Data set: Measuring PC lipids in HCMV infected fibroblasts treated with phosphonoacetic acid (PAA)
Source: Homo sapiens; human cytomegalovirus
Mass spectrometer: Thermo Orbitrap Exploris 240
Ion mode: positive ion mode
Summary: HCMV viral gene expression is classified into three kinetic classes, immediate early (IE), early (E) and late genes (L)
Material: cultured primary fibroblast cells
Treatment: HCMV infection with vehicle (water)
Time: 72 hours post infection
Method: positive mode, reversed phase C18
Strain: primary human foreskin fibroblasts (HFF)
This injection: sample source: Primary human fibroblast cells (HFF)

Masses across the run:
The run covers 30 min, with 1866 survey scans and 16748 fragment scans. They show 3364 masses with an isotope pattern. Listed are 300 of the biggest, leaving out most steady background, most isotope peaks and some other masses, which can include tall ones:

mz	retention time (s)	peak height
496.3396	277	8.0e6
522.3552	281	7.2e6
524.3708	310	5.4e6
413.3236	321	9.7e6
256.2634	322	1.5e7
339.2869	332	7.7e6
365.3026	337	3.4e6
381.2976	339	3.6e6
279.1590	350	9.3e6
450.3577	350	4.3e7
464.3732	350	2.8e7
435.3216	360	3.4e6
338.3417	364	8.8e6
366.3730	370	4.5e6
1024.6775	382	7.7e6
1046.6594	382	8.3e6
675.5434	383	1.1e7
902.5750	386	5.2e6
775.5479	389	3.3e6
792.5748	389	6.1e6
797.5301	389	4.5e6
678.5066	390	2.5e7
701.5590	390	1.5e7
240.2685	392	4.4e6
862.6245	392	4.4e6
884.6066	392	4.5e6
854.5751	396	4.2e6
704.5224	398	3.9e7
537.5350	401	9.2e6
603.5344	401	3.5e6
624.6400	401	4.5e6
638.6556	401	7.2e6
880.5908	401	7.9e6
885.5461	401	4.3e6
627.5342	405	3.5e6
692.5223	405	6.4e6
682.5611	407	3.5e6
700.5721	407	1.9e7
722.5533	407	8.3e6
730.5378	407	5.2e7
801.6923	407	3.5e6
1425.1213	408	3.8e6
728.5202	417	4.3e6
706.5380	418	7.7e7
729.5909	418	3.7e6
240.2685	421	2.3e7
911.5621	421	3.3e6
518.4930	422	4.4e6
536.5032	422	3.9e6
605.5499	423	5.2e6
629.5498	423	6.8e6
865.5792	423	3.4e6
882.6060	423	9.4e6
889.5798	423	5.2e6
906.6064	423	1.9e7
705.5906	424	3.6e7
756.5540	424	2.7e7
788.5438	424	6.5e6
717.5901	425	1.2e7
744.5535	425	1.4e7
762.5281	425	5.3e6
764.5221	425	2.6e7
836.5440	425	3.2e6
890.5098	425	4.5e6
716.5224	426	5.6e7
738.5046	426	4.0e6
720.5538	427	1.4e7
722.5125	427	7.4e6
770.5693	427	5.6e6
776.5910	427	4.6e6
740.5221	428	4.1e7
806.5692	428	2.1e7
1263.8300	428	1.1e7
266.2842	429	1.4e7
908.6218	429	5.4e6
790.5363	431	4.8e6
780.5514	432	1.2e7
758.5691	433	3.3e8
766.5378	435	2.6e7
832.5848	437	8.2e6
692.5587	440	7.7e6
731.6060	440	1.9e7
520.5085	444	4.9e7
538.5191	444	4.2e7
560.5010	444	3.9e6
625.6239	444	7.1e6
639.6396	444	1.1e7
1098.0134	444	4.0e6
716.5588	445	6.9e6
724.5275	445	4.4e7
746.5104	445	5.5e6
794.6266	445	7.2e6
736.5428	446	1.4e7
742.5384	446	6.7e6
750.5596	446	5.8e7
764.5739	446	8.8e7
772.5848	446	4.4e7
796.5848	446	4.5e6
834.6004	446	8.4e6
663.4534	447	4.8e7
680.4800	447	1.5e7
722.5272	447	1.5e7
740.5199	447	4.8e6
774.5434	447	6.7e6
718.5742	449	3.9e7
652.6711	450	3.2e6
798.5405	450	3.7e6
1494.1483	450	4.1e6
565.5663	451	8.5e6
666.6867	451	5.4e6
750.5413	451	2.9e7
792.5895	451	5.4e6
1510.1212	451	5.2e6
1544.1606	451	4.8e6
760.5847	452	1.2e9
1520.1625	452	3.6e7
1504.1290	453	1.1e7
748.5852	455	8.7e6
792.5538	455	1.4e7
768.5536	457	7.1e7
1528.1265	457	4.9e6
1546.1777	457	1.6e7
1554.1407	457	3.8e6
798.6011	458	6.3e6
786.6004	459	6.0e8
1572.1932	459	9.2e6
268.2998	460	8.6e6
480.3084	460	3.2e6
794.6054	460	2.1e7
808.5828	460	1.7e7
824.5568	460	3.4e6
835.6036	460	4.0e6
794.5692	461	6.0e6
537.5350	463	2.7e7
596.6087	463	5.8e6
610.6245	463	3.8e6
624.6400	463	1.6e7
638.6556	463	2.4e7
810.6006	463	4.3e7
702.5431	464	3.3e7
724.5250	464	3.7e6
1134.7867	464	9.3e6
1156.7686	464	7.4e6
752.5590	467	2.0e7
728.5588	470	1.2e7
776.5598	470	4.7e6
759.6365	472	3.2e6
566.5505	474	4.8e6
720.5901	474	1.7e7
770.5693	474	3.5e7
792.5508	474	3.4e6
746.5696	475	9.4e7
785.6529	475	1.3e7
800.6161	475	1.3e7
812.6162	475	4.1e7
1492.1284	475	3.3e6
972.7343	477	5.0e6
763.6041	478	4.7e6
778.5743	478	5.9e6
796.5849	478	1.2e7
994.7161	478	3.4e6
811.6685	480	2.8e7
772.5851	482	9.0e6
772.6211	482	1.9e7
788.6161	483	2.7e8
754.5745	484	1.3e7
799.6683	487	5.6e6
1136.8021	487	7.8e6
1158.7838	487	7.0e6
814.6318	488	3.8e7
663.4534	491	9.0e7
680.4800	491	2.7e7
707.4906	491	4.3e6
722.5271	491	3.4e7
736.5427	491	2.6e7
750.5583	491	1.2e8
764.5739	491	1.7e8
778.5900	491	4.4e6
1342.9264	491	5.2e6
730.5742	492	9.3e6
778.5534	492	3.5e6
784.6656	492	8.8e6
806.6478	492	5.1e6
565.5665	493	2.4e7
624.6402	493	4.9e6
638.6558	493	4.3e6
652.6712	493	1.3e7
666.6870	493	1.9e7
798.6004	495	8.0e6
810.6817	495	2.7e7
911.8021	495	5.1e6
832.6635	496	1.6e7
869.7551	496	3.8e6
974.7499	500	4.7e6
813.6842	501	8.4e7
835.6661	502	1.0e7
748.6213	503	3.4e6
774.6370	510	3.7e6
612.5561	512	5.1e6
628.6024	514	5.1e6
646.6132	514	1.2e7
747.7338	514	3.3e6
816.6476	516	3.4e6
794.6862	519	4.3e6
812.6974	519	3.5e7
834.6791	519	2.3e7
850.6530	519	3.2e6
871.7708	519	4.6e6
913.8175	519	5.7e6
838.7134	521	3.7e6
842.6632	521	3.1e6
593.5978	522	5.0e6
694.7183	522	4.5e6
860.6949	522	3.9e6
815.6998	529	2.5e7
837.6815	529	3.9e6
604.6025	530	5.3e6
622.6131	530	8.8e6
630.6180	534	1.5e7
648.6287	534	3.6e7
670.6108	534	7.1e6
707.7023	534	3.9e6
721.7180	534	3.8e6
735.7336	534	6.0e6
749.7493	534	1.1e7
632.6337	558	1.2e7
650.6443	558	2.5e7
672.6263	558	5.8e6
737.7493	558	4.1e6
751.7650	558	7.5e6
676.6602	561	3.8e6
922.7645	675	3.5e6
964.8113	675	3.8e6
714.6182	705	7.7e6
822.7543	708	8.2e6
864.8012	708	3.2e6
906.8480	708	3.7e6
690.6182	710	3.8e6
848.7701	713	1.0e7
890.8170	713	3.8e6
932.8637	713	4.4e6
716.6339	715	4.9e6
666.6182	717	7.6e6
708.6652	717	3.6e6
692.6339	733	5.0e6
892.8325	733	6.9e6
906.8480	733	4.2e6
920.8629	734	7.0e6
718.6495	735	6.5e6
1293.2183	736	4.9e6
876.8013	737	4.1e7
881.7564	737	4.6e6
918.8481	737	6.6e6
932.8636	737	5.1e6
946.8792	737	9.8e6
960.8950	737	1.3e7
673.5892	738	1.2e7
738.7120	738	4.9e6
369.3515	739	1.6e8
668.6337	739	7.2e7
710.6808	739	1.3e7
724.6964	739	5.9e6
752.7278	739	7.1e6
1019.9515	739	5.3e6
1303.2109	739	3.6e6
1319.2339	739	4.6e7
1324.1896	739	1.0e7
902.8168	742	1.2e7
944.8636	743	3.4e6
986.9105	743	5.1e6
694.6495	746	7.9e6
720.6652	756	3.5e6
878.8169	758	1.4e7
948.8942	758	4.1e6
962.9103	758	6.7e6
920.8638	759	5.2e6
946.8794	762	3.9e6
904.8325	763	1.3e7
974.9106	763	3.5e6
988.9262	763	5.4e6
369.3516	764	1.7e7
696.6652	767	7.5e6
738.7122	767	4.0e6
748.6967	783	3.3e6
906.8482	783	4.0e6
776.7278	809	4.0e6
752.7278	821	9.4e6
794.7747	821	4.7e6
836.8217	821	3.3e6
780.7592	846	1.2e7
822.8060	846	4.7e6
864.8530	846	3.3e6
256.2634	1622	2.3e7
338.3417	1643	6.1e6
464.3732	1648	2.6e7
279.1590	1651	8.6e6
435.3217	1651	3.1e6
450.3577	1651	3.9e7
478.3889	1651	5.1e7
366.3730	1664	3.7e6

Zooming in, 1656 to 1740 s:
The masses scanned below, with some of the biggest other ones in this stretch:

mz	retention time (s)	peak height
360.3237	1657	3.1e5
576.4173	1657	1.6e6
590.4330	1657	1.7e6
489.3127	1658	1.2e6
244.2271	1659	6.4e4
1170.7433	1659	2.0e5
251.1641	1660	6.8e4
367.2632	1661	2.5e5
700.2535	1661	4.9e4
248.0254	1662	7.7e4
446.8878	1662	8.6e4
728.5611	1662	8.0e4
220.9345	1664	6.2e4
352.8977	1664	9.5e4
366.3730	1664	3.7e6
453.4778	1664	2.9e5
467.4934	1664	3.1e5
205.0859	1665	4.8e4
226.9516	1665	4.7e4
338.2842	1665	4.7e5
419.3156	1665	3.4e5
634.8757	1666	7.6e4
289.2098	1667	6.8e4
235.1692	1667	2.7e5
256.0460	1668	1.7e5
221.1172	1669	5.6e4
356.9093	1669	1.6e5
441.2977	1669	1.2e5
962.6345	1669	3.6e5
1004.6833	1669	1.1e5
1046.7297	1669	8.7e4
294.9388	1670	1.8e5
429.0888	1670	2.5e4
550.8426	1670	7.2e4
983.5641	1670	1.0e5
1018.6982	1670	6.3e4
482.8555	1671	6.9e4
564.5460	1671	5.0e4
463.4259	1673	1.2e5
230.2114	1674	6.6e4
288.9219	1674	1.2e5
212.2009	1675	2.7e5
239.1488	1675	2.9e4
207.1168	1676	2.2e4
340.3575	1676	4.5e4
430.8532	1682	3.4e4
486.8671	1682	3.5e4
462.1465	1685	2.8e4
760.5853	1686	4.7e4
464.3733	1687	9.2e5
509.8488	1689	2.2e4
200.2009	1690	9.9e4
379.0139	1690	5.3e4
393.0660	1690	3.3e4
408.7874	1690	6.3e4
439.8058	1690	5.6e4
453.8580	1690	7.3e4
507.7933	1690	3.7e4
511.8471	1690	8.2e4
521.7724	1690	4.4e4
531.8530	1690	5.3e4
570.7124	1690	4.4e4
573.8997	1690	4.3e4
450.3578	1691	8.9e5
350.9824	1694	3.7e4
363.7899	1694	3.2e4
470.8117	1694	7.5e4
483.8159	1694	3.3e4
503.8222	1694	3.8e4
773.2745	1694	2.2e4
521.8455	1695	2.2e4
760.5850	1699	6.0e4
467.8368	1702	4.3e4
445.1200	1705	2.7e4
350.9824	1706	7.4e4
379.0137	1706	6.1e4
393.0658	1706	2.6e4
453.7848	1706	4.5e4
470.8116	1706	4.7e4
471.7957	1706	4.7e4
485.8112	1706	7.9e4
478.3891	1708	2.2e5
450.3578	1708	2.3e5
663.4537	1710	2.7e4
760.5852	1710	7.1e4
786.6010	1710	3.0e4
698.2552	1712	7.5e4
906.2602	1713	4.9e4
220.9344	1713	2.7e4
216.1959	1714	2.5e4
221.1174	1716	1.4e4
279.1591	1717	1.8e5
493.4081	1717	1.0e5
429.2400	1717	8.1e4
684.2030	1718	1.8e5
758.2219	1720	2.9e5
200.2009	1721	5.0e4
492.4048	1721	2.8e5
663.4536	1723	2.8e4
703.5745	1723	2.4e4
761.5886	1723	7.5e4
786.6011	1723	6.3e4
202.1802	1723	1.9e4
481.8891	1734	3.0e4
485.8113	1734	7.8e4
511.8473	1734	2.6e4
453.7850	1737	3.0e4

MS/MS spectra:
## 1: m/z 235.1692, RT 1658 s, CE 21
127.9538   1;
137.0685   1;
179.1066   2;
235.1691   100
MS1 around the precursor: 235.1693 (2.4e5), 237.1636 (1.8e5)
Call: The ion is C15H23O2+. Estimated probability 0.92.
Peak assignments: 179.1066 = C11H15O2+ (C4H8 lost); 235.1691 = precursor

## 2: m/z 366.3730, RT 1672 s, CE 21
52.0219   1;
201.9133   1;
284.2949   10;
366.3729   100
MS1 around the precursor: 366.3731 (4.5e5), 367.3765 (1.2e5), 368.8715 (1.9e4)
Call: The ion is C24H48NO+. Estimated probability 0.92.
Candidates for C24H47NO [M+H]+, with the chance of each: N-cyclohexyloctadecanamide, CCCCCCCCCCCCCCCCCC(=O)NC1CCCCC1 0.14; not listed 0.86
Peak assignments: 284.2949 = C18H38NO+ (C6H10 lost); 366.3729 = precursor

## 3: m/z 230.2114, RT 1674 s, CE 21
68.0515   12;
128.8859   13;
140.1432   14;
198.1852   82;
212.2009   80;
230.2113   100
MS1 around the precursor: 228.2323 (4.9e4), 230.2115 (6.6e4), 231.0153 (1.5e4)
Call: Likely formula C13H27NO2 ([M+H]+, ion C13H28NO2+). Estimated probability 0.89.
Peak assignments: 140.1432 = C9H18N+ (C4H10O2 lost); 198.1852 = C12H24NO+ (CH4O lost); 212.2009 = C13H26NO+ (H2O lost); 230.2113 = precursor

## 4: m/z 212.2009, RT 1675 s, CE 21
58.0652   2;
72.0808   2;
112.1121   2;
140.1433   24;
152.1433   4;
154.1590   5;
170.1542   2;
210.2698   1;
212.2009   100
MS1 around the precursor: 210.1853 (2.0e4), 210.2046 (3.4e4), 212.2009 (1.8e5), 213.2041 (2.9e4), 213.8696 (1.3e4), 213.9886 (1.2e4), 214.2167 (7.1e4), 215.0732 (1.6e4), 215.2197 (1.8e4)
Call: The ion is C13H26NO+. Estimated probability 0.99.
Peak assignments: 58.0652 = C3H8N+ (C10H18O lost); 72.0808 = C4H10N+ (C9H16O lost); 112.1121 = C7H14N+ (C6H12O lost); 140.1433 = C9H18N+ (C4H8O lost); 152.1433 = C10H18N+ (C3H8O lost); 154.1590 = C10H20N+ (C3H6O lost); 170.1542 = C10H20NO+ (C3H6 lost); 212.2009 = precursor

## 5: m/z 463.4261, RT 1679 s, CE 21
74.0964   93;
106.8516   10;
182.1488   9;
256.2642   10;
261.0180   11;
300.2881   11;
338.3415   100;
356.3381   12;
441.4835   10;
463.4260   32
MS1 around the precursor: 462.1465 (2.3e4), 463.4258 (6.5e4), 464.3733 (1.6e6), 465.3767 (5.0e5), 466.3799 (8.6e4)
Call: The ion is C29H55N2O2+. Estimated probability 0.94.
Candidates for C29H54N2O2 [M+H]+, with the chance of each: N-cyclohexyl-N-(cyclohexylcarbamoyl)hexadecanamide, CCCCCCCCCCCCCCCC(=O)N(C(=O)NC1CCCCC1)C1CCCCC1 0.19; not listed 0.81
Peak assignments: 74.0964 = C4H12N+; 256.2642 = C16H34NO+; 338.3415 = C22H44NO+ (C7H11NO lost); 463.4260 = precursor

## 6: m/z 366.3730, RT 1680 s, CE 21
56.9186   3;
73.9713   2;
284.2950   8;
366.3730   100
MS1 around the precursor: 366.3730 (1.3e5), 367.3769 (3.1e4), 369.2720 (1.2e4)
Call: The ion is C24H48NO+. Estimated probability 0.90.
Candidates for C24H47NO [M+H]+, with the chance of each: N-cyclohexyloctadecanamide, CCCCCCCCCCCCCCCCCC(=O)NC1CCCCC1 0.14; not listed 0.86
Peak assignments: 284.2950 = C18H38NO+ (C6H10 lost); 366.3730 = precursor

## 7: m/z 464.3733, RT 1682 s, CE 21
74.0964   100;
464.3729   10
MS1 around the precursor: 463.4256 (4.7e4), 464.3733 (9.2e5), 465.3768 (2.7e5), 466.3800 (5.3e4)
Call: Tentative composition C28H50NO4+. Estimated probability 0.71.
Peak assignments: 74.0964 = C4H12N+; 464.3729 = precursor

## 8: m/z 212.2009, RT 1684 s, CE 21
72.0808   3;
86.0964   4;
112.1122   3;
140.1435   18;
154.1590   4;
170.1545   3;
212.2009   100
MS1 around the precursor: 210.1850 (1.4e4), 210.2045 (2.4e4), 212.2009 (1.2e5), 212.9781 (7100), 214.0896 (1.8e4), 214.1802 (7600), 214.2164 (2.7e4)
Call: The ion is C13H26NO+. Estimated probability 0.99.
Peak assignments: 72.0808 = C4H10N+ (C9H16O lost); 86.0964 = C5H12N+ (C8H14O lost); 112.1122 = C7H14N+ (C6H12O lost); 140.1435 = C9H18N+ (C4H8O lost); 154.1590 = C10H20N+ (C3H6O lost); 170.1545 = C10H20NO+ (C3H6 lost); 212.2009 = precursor

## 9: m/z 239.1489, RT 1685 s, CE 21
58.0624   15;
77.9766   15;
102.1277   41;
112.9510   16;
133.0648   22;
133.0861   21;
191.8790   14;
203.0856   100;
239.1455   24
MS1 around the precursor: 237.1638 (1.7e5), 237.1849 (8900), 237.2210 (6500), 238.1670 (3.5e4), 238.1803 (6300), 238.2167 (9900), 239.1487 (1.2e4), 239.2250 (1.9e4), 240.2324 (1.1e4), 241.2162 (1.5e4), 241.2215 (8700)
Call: No confident match or formula. The spectrum may be mixed.

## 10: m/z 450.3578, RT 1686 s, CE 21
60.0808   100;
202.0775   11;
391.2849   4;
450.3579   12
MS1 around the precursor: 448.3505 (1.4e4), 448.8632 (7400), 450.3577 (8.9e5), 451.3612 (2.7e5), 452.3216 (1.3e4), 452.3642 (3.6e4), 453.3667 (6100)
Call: The ion is C27H48NO4+. Estimated probability 0.97.
Peak assignments: 60.0808 = C3H10N+; 391.2849 = C24H39O4+ (C3H9N lost); 450.3579 = precursor

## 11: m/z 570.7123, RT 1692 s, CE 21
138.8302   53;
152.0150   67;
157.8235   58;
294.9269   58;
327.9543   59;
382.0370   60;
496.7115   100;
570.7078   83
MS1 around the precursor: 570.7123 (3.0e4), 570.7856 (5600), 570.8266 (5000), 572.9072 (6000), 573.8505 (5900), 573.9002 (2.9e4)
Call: Reads as inorganic or metal-containing ion. Estimated probability 0.65.

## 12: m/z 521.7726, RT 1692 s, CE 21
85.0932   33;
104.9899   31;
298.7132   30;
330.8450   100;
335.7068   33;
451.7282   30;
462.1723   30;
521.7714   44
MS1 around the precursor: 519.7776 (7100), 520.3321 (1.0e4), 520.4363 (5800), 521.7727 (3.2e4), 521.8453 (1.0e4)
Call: Reads as inorganic or metal-containing ion. Estimated probability 0.65.

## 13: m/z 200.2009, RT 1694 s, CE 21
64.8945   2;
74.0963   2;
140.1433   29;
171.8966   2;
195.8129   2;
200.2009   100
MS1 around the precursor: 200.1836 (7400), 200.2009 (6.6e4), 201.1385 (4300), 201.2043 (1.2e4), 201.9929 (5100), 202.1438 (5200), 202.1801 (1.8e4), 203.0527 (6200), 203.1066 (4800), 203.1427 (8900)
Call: The ion is C12H26NO+. Estimated probability 0.98.
Peak assignments: 74.0963 = C4H12N+ (C8H14O lost); 140.1433 = C9H18N+ (C3H8O lost); 200.2009 = precursor

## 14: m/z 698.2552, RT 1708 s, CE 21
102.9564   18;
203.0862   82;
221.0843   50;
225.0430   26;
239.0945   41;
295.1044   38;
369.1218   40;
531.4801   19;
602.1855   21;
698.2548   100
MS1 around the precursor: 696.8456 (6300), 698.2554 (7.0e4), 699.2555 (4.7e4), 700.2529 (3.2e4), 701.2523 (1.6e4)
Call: Reads as siloxane background ion. This scan alone may not settle the call. Estimated probability 0.93.

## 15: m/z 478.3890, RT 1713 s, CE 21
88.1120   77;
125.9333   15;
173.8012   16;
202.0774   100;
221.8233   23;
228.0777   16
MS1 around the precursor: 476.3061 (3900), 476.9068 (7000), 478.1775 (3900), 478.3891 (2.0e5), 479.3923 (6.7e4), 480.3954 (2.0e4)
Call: Tentative composition C29H52NO4+. This scan alone may not settle the call.

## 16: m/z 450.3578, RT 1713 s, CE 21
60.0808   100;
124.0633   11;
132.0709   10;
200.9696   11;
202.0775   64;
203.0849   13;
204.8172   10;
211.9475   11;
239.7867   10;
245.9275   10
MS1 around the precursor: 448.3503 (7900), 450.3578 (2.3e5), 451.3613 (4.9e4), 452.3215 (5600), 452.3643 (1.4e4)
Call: Tentative composition C27H48NO4+. This scan alone may not settle the call.

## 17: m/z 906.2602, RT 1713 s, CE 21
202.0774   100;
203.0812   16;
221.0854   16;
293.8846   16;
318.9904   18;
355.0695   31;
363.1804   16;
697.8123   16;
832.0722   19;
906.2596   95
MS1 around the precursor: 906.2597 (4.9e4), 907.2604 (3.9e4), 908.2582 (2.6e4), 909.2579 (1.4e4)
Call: Reads as siloxane background ion. This scan alone may not settle the call. Estimated probability 0.93.

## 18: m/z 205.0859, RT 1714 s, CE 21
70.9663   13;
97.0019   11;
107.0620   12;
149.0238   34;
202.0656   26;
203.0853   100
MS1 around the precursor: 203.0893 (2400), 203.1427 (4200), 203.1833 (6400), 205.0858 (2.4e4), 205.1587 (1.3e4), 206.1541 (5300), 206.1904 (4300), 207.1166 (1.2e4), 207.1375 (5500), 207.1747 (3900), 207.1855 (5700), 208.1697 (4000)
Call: Tentative composition C12H13O3+. This scan alone may not settle the call.

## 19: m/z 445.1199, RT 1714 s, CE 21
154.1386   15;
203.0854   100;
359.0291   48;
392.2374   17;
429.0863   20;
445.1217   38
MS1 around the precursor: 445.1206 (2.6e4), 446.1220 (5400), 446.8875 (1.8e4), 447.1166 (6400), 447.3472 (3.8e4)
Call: Reads as siloxane background ion. This scan alone may not settle the call. Estimated probability 0.93.

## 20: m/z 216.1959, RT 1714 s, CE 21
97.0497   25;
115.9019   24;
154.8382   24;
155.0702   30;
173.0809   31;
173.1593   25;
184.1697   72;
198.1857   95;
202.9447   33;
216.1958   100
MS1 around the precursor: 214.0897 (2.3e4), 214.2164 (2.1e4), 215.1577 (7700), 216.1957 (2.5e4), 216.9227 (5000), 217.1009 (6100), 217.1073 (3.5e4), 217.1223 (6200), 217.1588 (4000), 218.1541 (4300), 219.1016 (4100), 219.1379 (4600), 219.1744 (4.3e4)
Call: The ion is C12H26NO2+. This scan alone may not settle the call.

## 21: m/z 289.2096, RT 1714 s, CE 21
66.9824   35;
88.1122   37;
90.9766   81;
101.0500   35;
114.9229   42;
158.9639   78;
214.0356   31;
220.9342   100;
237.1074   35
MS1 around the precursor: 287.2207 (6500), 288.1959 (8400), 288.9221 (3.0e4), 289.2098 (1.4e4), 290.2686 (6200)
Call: Reads as inorganic or metal-containing ion. Estimated probability 0.80. The spectrum may be mixed.

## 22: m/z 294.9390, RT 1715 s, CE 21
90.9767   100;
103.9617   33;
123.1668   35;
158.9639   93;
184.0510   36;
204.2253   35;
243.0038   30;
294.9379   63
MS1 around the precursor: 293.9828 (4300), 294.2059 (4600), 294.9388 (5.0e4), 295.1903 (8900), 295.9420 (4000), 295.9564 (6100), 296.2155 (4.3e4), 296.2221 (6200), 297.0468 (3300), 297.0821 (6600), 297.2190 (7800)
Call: Reads as salt cluster ion. This scan alone may not settle the call. Estimated probability 0.94.

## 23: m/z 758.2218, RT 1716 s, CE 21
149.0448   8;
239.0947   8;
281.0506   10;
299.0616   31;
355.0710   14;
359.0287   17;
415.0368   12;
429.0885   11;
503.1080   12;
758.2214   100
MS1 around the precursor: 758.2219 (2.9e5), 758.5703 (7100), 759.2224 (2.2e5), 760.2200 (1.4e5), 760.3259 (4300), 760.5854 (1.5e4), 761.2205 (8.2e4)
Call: Unknown.

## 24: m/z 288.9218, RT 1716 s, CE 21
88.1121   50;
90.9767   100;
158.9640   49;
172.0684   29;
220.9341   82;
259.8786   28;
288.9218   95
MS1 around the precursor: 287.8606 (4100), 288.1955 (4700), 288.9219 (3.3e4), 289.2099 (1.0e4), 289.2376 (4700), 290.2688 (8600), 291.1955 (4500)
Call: Reads as inorganic or metal-containing ion. Estimated probability 0.80.

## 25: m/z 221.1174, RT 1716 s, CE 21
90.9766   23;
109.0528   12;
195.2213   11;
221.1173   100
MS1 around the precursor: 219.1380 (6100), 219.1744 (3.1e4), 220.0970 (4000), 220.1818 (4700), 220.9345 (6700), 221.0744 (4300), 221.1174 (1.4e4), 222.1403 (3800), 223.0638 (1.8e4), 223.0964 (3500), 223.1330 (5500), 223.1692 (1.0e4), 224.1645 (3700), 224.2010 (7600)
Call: Tentative composition C13H17O3+. Possibly formed in the source.

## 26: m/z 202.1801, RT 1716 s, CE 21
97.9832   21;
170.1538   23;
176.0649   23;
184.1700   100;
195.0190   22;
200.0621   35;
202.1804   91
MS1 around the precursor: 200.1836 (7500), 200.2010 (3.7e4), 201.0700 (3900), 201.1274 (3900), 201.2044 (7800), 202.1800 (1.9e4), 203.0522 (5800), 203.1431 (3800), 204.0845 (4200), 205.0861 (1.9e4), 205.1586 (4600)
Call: The ion is C11H24NO2+. This scan alone may not settle the call. Estimated probability 0.98.
Candidates for C11H23NO2 [M+H]+, with the chance of each: 11-aminoundecanoicacid, NCCCCCCCCCCC(=O)O 0.27; not listed 0.73
Peak assignments: 170.1538 = C10H20NO+ (CH4O lost); 184.1700 = C11H22NO+ (H2O lost); 202.1804 = precursor

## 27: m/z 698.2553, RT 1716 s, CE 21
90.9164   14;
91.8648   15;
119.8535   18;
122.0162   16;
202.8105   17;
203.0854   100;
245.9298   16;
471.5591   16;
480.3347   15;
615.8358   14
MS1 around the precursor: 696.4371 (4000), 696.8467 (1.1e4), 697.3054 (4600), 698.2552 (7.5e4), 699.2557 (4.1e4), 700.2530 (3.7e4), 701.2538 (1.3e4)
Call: Reads as siloxane background ion. This scan alone may not settle the call. Estimated probability 0.93.

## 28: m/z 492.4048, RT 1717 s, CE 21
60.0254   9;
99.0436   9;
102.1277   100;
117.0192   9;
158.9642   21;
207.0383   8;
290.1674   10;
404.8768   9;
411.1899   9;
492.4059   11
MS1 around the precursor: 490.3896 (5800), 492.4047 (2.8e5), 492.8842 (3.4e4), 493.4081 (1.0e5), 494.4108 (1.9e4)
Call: Tentatively CCCCCCNC(=O)CCC(C)C1CCC2C3C(O)CC4CC(O)CCC4(C)C3CC(O)C12C or a related isomer (C30H53NO4, [M+H]+). This scan alone may not settle the call. Estimated probability 0.67.
Candidates for C30H53NO4 [M+H]+, with the chance of each: CCCCCCNC(=O)CCC(C)C1CCC2C3C(O)CC4CC(O)CCC4(C)C3CC(O)C12C 0.36; CCCCCCNC(=O)CCC(C)C1CCC2C3C(O)C(O)C4CC(O)CCC4(C)C3CCC12C (in silico) 0.05; not listed 0.59
Peak assignments: 99.0436 = C5H7O2+; 102.1277 = C6H16N+; 492.4059 = precursor

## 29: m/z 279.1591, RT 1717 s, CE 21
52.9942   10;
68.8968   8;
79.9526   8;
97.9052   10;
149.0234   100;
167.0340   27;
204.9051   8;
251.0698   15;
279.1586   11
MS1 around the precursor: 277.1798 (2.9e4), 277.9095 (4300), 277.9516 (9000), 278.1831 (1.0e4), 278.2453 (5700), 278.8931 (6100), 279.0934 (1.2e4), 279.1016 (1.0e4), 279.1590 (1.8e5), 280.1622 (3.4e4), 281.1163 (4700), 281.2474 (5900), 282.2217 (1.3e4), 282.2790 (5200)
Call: Likely formula C16H22O4 ([M+H]+, ion C16H23O4+). This scan alone may not settle the call. Estimated probability 0.73.
Candidates for C16H22O4 [M+H]+, with the chance of each: Octyl hydrogen phthalate, CCCCCCCCOC(=O)c1ccccc1C(=O)O 0.26; O=C1CCC2(CC1)OOC1(O2)C2CC3CC(C2)CC1C3 0.06; Diisobutyl phthalate, CC(C)COC(=O)c1ccccc1C(=O)OCC(C)C 0.04; not listed 0.64
Peak assignments: 149.0234 = C8H5O3+ (C8H18O lost); 167.0340 = C8H7O4+ (C8H16 lost); 279.1586 = precursor

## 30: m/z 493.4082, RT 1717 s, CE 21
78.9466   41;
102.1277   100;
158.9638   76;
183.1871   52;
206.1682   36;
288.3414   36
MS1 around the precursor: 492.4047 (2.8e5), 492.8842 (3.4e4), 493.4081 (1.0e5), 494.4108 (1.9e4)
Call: Tentative composition C30H54NO4+. The selected precursor is its M+1 isotope peak.

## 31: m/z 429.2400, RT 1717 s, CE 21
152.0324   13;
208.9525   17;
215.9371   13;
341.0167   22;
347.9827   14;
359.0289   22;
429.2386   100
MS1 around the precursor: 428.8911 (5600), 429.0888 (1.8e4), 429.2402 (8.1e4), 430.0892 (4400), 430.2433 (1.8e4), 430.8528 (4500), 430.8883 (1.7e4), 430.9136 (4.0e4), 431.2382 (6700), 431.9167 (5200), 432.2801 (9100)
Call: Reads as siloxane background ion. This scan alone may not settle the call. Estimated probability 0.93.

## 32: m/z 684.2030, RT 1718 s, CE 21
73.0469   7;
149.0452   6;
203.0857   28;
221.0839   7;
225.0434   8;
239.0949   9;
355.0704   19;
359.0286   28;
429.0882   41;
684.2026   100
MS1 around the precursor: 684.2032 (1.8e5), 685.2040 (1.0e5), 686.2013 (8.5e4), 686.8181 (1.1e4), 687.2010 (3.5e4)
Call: Reads as siloxane background ion. Estimated probability 0.95.

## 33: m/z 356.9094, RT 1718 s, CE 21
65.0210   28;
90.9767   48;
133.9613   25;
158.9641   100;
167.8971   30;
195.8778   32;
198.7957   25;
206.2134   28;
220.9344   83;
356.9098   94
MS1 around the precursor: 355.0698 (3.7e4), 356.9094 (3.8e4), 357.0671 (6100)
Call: Reads as inorganic or metal-containing ion. Estimated probability 0.65.

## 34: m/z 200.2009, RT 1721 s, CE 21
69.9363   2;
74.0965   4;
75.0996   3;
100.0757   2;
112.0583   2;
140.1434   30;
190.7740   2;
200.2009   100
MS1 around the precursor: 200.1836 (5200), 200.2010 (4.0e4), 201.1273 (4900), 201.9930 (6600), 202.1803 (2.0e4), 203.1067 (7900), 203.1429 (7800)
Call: The ion is C12H26NO+. Estimated probability 1.00.
Peak assignments: 74.0965 = C4H12N+ (C8H14O lost); 100.0757 = C5H10NO+ (C7H16 lost); 140.1434 = C9H18N+ (C3H8O lost); 200.2009 = precursor

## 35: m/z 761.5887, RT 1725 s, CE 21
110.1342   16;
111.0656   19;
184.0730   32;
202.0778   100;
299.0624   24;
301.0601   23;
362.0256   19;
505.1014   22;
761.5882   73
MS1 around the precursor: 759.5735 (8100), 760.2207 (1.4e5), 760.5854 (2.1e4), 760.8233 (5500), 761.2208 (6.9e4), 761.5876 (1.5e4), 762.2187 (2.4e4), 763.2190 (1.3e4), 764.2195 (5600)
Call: Probably PC 34:1, C42H82NO8P, as [M+H]+. The selected precursor is its M+1 isotope peak. Estimated probability 0.80. The spectrum may be mixed.

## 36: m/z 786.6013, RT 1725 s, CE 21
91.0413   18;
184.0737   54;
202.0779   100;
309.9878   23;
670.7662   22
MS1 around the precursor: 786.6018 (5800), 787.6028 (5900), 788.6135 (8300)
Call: Lipid: PC 36:2 (C44H84NO8P, [M+H]+).
Peak assignments: 91.0413 = C6H5N+•; 184.0737 = C5H15NO4P+

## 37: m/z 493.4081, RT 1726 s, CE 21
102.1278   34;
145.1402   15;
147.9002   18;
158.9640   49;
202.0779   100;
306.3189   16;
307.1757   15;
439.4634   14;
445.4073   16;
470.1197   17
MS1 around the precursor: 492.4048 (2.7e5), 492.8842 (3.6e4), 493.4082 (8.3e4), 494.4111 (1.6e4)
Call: Tentative composition C30H54NO4+. The selected precursor is its M+1 isotope peak.

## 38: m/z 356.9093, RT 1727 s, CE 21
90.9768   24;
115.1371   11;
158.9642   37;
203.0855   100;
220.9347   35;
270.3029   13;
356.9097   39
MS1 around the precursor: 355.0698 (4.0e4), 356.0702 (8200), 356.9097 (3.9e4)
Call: Reads as inorganic or metal-containing ion. Estimated probability 0.80.

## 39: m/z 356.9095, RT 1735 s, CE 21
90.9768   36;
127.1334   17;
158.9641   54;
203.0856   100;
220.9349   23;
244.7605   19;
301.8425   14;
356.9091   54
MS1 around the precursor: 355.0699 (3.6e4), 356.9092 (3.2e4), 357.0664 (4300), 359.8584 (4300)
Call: Reads as inorganic or metal-containing ion. Estimated probability 0.80.

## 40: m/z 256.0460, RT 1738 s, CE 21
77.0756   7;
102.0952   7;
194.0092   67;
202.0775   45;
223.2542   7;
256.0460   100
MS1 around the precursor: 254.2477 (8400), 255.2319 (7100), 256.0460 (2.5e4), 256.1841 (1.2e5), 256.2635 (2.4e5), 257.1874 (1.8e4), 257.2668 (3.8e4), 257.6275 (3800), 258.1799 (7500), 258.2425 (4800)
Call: Tentative composition C11H14NO2S2+. This scan alone may not settle the call. The spectrum may be mixed.

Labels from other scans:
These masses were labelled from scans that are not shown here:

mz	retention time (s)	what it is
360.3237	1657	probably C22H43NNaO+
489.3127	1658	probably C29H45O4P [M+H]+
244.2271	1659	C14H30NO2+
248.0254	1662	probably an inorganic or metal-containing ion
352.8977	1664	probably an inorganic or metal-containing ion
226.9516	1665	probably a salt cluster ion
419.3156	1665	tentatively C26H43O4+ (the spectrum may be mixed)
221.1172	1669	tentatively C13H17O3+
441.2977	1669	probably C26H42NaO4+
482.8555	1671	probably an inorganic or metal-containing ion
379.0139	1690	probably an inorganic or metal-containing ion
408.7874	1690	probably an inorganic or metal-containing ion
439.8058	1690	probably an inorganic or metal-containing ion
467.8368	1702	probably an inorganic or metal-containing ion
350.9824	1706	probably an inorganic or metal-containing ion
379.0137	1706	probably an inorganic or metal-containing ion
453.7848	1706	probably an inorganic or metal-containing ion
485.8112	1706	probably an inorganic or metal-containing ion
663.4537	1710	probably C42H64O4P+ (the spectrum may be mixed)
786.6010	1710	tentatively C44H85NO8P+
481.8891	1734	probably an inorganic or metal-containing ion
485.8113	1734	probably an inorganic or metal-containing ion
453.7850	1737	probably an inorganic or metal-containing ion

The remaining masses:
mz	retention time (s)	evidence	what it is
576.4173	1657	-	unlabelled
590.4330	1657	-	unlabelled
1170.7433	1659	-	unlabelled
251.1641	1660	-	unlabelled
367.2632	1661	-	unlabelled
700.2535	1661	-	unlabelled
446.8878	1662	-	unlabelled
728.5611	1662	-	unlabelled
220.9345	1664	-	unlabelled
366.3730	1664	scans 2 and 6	C24H48NO+
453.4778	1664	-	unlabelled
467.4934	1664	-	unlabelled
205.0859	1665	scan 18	tentatively C12H13O3+
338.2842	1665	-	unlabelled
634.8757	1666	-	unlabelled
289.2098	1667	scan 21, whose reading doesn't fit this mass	unlabelled
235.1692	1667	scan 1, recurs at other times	C15H23O2+ (perhaps background, or a peak's tail)
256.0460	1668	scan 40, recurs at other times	tentatively C11H14NO2S2+ (the spectrum may be mixed) (perhaps background, or a peak's tail)
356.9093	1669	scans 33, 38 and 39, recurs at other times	probably an inorganic or metal-containing ion (perhaps background, or a peak's tail)
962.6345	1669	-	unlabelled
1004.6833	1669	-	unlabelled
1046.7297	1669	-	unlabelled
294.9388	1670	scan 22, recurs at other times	probably a salt cluster ion (perhaps background, or a peak's tail)
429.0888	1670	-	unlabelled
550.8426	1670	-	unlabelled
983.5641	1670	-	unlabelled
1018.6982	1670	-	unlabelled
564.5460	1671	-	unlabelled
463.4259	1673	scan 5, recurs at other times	C29H55N2O2+ (perhaps background, or a peak's tail)
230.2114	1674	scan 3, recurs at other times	probably C13H27NO2 [M+H]+ (perhaps background, or a peak's tail)
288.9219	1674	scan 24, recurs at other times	probably an inorganic or metal-containing ion (perhaps background, or a peak's tail)
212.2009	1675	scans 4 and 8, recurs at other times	C13H26NO+ (perhaps background, or a peak's tail)
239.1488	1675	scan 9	unlabelled
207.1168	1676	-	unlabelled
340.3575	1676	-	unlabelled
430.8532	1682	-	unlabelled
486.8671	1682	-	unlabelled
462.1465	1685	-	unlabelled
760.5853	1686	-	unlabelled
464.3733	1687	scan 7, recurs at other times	tentatively C28H50NO4+ (perhaps background, or a peak's tail)
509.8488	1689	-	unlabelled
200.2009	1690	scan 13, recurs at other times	C12H26NO+ (perhaps background, or a peak's tail)
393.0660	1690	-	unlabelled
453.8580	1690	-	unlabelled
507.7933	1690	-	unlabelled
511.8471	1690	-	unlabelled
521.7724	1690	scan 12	probably an inorganic or metal-containing ion
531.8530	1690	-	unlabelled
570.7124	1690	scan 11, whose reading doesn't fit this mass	unlabelled
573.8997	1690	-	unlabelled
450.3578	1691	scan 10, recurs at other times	C27H48NO4+ (perhaps background, or a peak's tail)
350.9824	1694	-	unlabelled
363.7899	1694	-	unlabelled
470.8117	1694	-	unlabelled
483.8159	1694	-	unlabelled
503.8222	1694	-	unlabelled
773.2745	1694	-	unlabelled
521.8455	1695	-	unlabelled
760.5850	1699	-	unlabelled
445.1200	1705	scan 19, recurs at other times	probably a siloxane background ion (perhaps background, or a peak's tail)
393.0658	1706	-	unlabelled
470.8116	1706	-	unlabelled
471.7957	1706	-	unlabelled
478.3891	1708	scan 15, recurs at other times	tentatively C29H52NO4+ (perhaps background, or a peak's tail)
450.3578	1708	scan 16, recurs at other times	tentatively C27H48NO4+ (perhaps background, or a peak's tail)
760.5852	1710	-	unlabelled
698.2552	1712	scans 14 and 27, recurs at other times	probably a siloxane background ion (perhaps background, or a peak's tail)
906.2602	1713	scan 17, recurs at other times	probably a siloxane background ion (perhaps background, or a peak's tail)
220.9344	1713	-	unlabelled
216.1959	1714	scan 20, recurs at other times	probably C12H26NO2+ (perhaps background, or a peak's tail)
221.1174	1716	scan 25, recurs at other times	tentatively C13H17O3+ (perhaps background, or a peak's tail)
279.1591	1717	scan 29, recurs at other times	probably C16H22O4 [M+H]+ (perhaps background, or a peak's tail)
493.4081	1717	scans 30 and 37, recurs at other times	perhaps an isotope peak of C30H54NO4+ (perhaps background, or a peak's tail)
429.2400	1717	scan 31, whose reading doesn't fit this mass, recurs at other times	unlabelled (perhaps background, or a peak's tail)
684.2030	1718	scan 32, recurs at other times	probably a siloxane background ion (perhaps background, or a peak's tail)
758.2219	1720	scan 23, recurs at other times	unlabelled (perhaps background, or a peak's tail)
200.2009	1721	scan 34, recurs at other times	C12H26NO+ (perhaps background, or a peak's tail)
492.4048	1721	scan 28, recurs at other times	tentatively CCCCCCNC(=O)CCC(C)C1CCC2C3C(O)CC4CC(O)CCC4(C)C3CC(O)C12C or an isomer, C30H53NO4 [M+H]+ (perhaps background, or a peak's tail)
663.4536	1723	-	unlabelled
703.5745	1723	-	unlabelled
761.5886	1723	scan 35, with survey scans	probably an isotope peak of 760.5853
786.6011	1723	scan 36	PC 36:2, C44H84NO8P [M+H]+
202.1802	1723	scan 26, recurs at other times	probably C11H24NO2+ (perhaps background, or a peak's tail)
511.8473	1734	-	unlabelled